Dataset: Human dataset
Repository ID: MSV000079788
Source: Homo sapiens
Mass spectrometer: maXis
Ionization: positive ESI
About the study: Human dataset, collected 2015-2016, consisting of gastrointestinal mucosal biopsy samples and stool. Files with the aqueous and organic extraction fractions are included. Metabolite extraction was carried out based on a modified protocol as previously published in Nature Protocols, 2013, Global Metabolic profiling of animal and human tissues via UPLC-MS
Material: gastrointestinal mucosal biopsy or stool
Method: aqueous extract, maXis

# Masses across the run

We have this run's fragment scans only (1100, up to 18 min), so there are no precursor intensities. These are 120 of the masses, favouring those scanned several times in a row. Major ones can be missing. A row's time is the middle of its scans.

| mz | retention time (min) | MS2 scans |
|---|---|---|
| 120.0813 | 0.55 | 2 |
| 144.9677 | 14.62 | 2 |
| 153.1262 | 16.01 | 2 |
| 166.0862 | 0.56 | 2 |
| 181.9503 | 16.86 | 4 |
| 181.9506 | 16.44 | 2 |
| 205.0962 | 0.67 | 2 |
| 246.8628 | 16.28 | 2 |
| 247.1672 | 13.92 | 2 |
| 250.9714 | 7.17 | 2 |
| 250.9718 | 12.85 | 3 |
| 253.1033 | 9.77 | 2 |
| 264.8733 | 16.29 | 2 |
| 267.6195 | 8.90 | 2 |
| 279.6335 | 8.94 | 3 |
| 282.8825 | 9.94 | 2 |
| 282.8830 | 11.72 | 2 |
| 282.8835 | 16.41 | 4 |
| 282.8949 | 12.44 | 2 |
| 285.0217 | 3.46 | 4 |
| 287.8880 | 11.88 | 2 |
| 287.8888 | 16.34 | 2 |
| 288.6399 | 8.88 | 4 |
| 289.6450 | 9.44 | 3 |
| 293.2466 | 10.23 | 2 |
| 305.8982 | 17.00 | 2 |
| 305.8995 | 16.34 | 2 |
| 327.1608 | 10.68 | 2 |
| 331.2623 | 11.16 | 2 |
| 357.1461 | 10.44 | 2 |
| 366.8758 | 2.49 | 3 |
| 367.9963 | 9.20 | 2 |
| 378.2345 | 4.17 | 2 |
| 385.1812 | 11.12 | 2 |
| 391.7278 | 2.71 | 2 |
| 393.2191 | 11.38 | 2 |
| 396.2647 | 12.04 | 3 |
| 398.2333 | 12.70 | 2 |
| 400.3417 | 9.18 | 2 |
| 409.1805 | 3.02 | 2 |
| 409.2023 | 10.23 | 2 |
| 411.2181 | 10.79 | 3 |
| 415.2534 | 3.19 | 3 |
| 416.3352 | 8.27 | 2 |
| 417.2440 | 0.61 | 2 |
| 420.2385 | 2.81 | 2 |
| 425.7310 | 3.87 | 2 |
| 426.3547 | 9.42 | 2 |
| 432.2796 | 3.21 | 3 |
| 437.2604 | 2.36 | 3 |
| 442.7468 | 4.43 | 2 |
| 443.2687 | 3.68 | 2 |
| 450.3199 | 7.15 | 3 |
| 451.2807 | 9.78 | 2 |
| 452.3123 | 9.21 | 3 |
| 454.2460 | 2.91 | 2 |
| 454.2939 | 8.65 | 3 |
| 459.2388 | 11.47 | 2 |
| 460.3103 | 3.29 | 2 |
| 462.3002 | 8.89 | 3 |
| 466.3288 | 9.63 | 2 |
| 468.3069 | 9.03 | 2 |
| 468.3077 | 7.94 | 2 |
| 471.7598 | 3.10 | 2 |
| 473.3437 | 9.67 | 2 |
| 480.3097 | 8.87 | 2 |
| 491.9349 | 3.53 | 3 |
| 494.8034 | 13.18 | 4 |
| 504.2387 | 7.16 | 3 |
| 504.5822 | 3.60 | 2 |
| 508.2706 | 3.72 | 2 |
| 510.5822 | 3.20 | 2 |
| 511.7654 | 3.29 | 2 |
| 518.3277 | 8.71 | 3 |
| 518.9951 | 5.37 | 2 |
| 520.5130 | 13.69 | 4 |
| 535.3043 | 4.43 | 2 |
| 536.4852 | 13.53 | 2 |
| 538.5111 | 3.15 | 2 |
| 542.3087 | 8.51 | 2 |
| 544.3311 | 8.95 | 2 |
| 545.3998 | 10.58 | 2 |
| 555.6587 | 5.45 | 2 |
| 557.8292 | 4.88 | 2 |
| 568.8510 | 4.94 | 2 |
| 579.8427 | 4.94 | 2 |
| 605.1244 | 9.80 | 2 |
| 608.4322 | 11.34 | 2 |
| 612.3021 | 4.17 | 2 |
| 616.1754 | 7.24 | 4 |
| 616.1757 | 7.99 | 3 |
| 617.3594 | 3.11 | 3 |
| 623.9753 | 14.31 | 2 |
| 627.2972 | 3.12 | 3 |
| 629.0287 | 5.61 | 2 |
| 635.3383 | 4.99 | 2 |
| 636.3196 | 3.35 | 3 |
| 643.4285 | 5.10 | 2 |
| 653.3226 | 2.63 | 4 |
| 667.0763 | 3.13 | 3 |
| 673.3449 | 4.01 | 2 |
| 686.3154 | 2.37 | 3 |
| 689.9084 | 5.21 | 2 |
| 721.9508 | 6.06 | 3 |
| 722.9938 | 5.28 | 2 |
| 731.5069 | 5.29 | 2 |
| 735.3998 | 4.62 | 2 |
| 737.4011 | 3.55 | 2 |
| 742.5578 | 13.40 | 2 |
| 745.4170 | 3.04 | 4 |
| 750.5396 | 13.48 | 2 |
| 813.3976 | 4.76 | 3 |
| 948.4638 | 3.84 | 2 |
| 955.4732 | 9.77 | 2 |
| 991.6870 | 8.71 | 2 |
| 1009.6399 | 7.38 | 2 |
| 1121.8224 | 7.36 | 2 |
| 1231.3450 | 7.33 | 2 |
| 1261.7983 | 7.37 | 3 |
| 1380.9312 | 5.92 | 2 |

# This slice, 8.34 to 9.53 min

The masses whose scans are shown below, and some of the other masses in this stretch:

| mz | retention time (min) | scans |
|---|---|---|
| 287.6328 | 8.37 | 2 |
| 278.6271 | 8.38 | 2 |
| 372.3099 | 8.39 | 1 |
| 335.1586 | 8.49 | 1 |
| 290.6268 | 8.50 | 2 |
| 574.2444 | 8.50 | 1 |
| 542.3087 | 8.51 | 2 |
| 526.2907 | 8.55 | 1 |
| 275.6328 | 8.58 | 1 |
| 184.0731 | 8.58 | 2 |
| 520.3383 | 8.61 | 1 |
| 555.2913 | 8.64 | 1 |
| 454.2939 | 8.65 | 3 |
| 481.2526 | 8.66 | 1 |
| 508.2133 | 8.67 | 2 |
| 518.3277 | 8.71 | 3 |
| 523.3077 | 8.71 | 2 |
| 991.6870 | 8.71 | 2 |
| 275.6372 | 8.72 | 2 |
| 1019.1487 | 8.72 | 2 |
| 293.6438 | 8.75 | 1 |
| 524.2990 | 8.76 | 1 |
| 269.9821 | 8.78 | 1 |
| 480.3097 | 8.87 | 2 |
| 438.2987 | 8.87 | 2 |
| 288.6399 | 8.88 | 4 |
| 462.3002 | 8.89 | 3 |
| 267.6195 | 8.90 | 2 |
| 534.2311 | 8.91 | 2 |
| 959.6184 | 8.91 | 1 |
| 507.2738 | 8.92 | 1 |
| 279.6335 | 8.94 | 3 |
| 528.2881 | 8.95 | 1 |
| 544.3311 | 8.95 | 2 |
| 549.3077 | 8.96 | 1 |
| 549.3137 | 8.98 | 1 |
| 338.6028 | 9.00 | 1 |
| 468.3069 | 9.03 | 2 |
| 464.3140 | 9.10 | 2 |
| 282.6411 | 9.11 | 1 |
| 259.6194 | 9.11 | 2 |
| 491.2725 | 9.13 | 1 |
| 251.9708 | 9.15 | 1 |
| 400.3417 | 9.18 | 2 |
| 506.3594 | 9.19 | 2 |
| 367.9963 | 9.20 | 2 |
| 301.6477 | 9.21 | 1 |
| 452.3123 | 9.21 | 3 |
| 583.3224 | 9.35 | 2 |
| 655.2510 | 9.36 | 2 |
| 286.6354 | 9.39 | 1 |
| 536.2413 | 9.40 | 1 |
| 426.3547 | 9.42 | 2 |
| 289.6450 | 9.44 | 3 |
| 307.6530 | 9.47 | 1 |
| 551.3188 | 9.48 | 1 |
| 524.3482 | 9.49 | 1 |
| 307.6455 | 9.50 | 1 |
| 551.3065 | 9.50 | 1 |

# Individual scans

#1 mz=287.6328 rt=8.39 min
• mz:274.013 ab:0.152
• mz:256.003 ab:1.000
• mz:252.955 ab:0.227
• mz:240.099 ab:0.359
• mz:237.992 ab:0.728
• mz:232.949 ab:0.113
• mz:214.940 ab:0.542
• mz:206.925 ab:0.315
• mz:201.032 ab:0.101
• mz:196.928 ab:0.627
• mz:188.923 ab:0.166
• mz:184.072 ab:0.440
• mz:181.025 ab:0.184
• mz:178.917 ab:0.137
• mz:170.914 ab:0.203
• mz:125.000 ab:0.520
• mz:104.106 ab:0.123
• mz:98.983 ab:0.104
Unassigned.

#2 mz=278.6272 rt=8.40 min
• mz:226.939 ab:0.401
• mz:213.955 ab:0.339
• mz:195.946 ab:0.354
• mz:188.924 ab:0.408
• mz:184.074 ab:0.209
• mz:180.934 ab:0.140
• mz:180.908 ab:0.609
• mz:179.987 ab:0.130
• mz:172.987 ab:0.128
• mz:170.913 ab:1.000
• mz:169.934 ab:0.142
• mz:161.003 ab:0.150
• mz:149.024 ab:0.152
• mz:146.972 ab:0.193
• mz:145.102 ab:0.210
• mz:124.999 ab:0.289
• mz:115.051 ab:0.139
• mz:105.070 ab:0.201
No annotation.

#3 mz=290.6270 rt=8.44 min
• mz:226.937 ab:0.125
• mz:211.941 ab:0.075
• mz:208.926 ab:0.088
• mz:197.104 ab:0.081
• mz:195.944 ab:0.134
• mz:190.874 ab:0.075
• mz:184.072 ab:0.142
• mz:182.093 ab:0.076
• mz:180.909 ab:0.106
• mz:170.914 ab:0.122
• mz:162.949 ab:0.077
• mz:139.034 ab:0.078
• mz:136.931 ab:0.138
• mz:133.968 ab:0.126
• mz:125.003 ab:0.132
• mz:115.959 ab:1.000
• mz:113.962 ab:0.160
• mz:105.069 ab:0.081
Not annotated.

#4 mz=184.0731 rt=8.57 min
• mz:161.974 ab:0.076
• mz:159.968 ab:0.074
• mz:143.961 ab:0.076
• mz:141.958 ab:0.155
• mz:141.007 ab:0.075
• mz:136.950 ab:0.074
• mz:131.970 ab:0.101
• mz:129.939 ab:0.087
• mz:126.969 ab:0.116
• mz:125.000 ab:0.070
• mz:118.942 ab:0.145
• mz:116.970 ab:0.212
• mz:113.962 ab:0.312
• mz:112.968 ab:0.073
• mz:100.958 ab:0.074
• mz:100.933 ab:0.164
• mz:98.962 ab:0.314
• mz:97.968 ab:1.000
Tentative composition C5H15NO4P+. Much of the strong signal is not assigned to this ion.

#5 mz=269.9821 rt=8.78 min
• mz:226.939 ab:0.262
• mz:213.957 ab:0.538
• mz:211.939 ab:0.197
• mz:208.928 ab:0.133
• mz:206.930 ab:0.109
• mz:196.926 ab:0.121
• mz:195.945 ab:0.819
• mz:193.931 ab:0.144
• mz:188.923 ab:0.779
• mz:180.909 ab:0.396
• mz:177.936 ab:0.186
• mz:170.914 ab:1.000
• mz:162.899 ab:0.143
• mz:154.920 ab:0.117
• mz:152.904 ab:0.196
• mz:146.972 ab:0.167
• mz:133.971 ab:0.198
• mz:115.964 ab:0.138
Likely inorganic or metal-containing ion. Confidence 0.65.

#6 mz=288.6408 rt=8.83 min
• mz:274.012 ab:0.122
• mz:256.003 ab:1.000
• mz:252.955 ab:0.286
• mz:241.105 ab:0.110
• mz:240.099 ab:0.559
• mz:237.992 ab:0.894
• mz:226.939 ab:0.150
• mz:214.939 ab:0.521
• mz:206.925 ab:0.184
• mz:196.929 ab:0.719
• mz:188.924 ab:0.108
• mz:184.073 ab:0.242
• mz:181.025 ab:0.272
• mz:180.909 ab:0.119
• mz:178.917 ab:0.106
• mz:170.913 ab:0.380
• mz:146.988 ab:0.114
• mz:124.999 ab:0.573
No confident match or formula.

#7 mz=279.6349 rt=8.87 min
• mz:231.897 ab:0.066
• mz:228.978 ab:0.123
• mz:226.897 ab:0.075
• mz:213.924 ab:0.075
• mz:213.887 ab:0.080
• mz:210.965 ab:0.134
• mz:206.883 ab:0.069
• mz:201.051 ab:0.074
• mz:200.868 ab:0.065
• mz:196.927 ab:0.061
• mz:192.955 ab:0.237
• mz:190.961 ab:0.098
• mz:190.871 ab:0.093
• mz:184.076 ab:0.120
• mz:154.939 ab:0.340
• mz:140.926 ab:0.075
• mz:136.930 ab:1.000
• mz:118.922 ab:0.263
Likely inorganic or metal-containing ion. Confidence 0.65.

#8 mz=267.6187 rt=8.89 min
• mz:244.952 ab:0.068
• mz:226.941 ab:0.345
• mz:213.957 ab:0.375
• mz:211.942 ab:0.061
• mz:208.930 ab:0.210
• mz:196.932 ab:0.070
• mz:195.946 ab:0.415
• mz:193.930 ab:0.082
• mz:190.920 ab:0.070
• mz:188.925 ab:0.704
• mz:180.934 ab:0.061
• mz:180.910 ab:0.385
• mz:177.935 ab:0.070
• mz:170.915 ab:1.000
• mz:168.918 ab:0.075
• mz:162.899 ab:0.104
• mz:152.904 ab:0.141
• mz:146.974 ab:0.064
Likely inorganic or metal-containing ion. Confidence 0.80.

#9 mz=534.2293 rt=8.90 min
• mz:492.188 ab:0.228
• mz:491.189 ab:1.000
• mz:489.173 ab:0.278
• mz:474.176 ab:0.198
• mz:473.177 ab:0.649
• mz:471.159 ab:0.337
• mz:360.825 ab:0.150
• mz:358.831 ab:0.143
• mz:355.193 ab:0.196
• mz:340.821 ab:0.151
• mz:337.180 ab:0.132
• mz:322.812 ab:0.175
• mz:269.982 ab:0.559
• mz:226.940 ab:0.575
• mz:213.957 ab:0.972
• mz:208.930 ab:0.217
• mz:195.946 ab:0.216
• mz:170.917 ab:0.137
Precursor loses C2H7N to 489.173.

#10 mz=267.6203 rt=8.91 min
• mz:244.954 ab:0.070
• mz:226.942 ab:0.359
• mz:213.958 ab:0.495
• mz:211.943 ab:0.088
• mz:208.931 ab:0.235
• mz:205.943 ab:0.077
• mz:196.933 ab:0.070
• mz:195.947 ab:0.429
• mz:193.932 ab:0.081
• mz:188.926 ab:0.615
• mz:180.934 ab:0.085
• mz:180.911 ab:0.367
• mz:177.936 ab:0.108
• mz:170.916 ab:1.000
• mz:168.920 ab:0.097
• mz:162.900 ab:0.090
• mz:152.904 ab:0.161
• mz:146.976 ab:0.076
Likely inorganic or metal-containing ion. Confidence 0.80.

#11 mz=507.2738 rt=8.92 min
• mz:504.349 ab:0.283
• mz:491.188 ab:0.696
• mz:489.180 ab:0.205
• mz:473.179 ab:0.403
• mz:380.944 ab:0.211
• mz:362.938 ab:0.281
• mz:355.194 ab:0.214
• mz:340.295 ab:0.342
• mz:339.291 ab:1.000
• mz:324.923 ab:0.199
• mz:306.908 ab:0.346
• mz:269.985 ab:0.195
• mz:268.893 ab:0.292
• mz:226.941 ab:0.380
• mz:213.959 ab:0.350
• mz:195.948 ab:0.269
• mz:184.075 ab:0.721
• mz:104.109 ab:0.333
Unassigned.

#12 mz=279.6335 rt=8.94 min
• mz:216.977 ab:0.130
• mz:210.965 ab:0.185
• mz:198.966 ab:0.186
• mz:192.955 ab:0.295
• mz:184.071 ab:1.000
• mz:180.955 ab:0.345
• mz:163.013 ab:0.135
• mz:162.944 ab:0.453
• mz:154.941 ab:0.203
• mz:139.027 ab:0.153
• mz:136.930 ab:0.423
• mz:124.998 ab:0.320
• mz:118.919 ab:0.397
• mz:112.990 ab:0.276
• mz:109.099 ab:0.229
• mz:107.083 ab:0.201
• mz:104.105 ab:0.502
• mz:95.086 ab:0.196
Likely inorganic or metal-containing ion. A better scan would help confirm this. Confidence 0.78.

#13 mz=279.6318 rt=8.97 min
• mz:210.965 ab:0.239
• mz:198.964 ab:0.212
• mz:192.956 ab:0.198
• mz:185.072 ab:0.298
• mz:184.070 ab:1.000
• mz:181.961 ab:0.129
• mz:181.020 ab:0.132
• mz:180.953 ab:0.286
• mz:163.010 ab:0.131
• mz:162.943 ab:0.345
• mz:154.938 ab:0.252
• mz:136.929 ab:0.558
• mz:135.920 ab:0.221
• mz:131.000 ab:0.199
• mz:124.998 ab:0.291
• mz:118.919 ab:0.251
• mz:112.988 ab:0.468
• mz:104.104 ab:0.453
Likely inorganic or metal-containing ion. Confidence 0.80.

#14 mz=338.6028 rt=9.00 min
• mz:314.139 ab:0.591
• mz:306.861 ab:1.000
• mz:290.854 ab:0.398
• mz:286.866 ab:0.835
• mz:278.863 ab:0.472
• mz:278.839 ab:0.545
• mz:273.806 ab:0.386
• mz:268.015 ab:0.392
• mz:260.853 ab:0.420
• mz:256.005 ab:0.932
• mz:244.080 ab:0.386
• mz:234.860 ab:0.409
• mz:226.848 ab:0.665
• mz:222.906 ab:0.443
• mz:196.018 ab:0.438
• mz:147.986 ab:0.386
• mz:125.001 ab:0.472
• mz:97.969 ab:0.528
Likely inorganic or metal-containing ion. Confidence 0.65.

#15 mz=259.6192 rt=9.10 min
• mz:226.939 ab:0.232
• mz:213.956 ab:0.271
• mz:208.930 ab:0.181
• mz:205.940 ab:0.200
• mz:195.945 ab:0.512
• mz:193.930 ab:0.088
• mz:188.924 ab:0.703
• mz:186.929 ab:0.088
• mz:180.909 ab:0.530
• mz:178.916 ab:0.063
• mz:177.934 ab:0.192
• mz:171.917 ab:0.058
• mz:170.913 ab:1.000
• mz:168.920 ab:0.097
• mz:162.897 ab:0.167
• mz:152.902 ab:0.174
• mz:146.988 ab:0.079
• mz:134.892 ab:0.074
Likely inorganic or metal-containing ion. Confidence 0.80.

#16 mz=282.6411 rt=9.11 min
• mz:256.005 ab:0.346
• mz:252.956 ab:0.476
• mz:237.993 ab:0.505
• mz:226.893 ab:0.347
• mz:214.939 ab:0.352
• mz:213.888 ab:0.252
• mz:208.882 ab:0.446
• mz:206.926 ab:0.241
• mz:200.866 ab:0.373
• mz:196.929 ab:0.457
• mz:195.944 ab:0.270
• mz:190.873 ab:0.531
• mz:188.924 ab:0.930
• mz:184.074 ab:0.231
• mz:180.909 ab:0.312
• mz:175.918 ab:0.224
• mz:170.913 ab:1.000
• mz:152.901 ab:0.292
Likely inorganic or metal-containing ion. Confidence 0.65.

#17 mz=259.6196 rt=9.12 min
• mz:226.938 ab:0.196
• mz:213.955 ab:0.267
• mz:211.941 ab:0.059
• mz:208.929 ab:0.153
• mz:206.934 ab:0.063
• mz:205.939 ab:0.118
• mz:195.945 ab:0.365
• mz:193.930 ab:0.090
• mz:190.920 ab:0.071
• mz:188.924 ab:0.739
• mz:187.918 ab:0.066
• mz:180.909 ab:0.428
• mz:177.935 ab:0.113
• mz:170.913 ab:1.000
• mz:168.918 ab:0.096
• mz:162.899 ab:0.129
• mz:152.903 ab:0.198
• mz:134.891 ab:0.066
Likely inorganic or metal-containing ion. Confidence 0.80.

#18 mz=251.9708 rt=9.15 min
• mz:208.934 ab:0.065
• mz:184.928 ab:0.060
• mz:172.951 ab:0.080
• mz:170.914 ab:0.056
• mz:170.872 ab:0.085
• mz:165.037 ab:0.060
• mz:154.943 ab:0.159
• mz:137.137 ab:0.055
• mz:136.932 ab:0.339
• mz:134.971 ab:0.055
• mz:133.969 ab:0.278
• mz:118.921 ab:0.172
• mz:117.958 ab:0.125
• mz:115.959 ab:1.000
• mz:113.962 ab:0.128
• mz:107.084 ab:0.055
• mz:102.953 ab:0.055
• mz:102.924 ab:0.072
Likely inorganic or metal-containing ion. Confidence 0.65.

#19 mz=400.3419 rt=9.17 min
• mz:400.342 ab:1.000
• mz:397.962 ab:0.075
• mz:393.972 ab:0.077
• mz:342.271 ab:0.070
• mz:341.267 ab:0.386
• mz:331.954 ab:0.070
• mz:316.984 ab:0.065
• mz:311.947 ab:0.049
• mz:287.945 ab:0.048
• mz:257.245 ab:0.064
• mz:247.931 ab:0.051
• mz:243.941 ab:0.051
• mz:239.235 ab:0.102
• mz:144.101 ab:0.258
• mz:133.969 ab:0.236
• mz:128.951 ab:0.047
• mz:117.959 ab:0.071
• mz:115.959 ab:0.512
Ion formula C23H46NO4+; adduct and structure open.

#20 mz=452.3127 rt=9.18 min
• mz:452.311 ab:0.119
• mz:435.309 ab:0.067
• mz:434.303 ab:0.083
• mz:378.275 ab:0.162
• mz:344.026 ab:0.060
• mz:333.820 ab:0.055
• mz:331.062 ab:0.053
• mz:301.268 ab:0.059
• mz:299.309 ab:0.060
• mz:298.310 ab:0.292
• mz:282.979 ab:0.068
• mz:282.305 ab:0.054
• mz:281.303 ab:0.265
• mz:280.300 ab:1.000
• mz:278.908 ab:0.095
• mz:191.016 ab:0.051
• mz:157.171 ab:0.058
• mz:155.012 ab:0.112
Tentative composition C22H47NO6P+. Confidence 0.80.
Peak formulas, by exact mass:
  280.300 = C19H38N+
  298.310 = C19H40NO+
  378.275 = C19H41NO4P+
  434.303 = C22H45NO5P+
  452.311 = C22H47NO6P+ (precursor)

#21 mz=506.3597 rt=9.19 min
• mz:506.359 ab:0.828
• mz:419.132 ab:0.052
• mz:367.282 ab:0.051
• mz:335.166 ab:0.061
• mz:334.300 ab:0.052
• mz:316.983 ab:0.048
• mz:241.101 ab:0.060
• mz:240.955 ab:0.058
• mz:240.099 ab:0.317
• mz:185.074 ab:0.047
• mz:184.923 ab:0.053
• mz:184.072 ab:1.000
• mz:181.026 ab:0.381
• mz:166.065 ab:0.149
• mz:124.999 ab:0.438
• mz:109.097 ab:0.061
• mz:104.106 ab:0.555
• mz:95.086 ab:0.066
Likely the lipid LPC O-18:2 (C26H52NO6P, [M+H]+). Confidence 0.89.
Peak formulas, by exact mass:
  104.106 = C5H14NO+
  124.999 = C2H6O4P+
  166.065 = C12H8N+
  181.026 = C5H10O5P+
  184.072 = C5H15NO4P+
  240.099 = C8H19NO5P+
  506.359 = C26H53NO6P+ (precursor)

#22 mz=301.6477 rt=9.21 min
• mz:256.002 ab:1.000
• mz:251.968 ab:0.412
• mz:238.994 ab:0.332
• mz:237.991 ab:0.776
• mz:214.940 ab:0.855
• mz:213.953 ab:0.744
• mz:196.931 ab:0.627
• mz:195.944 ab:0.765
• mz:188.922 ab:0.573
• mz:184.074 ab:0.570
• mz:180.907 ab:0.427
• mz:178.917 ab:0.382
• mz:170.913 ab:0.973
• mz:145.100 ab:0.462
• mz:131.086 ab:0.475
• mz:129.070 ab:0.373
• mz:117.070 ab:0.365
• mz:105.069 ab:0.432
No annotation.

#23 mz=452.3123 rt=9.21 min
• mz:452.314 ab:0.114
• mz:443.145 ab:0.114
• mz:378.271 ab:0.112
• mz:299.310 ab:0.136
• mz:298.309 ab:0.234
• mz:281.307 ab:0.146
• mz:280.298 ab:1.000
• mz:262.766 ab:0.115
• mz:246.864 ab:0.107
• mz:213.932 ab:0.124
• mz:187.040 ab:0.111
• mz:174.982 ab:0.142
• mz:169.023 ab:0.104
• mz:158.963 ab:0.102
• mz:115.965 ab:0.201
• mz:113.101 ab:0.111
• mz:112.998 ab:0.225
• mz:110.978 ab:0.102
Ion formula C22H47NO6P+; adduct and structure open. A better scan would help confirm this.

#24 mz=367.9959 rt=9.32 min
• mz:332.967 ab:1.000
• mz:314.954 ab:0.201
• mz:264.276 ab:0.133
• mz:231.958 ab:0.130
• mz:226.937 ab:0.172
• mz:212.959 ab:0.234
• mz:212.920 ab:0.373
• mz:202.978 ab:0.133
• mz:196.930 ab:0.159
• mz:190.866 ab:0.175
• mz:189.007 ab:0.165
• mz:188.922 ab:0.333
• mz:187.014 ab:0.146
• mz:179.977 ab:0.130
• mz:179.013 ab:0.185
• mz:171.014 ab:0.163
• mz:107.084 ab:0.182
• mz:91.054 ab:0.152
Likely inorganic or metal-containing ion. Confidence 0.65.

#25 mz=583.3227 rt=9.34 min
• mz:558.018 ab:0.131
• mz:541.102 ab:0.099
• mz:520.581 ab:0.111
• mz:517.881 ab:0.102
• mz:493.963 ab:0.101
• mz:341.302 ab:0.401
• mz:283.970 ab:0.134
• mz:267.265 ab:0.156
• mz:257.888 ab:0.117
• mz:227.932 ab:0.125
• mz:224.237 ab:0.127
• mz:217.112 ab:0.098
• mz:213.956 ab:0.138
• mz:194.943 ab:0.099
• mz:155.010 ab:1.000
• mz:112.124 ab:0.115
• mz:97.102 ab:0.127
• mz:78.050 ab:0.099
A weak lead: LPI 18:0, C27H53O12P, [M+H-H2O]+. Confidence 0.56.
Peak formulas, by exact mass:
  97.102 = C7H13+
  155.010 = C3H8O5P+
  341.302 = C21H41O3+

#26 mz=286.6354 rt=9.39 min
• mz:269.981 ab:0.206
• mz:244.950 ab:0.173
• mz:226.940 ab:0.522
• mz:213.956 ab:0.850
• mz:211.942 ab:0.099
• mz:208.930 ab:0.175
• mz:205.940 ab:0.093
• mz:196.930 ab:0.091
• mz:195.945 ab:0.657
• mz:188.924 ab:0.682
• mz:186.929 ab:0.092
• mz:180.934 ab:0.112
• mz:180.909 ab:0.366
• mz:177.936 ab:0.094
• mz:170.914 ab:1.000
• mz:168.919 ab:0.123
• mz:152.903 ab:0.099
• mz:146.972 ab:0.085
Likely inorganic or metal-containing ion. Confidence 0.80.

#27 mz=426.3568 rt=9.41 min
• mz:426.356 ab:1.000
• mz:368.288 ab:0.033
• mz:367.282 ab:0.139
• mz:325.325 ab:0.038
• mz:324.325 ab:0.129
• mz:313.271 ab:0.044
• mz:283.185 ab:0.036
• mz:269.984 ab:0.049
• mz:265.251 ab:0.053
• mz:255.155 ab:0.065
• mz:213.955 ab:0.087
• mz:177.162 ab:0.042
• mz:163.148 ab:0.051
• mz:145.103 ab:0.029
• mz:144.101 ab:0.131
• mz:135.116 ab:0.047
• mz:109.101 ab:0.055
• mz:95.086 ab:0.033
Ion formula C25H48NO4+; adduct and structure open.

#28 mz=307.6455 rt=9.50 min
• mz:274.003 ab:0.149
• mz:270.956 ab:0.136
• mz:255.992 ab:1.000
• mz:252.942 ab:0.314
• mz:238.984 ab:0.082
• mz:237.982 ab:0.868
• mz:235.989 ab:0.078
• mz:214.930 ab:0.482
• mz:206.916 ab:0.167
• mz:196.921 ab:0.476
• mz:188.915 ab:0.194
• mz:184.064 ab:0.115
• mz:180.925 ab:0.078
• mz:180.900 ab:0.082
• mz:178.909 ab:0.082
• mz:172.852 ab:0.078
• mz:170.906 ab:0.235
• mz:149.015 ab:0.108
Likely inorganic or metal-containing ion. Confidence 0.65.

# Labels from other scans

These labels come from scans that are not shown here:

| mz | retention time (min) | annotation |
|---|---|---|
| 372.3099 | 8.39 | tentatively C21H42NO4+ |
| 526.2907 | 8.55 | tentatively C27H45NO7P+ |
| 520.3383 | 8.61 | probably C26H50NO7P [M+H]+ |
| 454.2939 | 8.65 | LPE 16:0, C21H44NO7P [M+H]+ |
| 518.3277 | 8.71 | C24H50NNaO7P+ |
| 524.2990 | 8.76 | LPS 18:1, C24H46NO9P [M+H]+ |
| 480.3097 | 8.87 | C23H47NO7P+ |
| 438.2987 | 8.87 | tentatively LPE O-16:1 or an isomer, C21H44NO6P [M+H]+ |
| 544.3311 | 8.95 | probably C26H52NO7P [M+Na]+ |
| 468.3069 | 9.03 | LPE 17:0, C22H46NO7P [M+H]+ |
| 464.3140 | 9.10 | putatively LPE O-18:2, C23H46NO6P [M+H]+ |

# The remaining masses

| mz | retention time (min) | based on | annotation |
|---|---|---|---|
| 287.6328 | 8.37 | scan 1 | unknown |
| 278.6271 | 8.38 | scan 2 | unknown |
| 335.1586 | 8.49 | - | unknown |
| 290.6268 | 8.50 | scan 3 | unknown |
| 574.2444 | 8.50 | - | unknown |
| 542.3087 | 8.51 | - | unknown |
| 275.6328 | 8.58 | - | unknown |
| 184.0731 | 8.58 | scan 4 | tentatively C5H15NO4P+ (the spectrum may be mixed) |
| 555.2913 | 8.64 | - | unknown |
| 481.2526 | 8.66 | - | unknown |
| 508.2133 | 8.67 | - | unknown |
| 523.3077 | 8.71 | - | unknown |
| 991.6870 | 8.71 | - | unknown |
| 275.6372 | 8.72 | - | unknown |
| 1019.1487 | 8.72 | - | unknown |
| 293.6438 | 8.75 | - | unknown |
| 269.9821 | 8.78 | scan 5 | probably an inorganic or metal-containing ion |
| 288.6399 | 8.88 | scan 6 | unknown |
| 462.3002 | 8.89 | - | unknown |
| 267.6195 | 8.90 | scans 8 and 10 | probably an inorganic or metal-containing ion |
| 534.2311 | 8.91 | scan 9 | unknown |
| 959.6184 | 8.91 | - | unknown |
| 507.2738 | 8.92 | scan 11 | unknown |
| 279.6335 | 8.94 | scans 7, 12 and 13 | probably an inorganic or metal-containing ion |
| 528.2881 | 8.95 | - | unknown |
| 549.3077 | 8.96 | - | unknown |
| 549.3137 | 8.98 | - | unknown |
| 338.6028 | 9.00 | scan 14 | probably an inorganic or metal-containing ion |
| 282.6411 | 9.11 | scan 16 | probably an inorganic or metal-containing ion |
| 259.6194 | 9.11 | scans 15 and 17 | probably an inorganic or metal-containing ion |
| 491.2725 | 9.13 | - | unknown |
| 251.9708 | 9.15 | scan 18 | probably an inorganic or metal-containing ion |
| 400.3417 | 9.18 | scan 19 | probably C23H46NO4+ |
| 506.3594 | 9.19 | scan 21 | likely LPC O-18:2, C26H52NO6P [M+H]+ |
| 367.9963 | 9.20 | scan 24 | probably an inorganic or metal-containing ion |
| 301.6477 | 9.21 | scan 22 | unknown |
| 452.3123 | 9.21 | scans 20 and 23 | tentatively C22H47NO6P+ |
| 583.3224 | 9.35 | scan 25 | tentatively LPI 18:0, C27H53O12P [M+H-H2O]+ |
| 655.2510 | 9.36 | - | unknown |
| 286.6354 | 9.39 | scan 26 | probably an inorganic or metal-containing ion |
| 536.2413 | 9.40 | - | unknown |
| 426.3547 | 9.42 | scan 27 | probably C25H48NO4+ |
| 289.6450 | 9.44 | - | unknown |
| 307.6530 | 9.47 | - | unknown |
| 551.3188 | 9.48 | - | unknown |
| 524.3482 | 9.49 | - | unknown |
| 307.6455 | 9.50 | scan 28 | probably an inorganic or metal-containing ion |
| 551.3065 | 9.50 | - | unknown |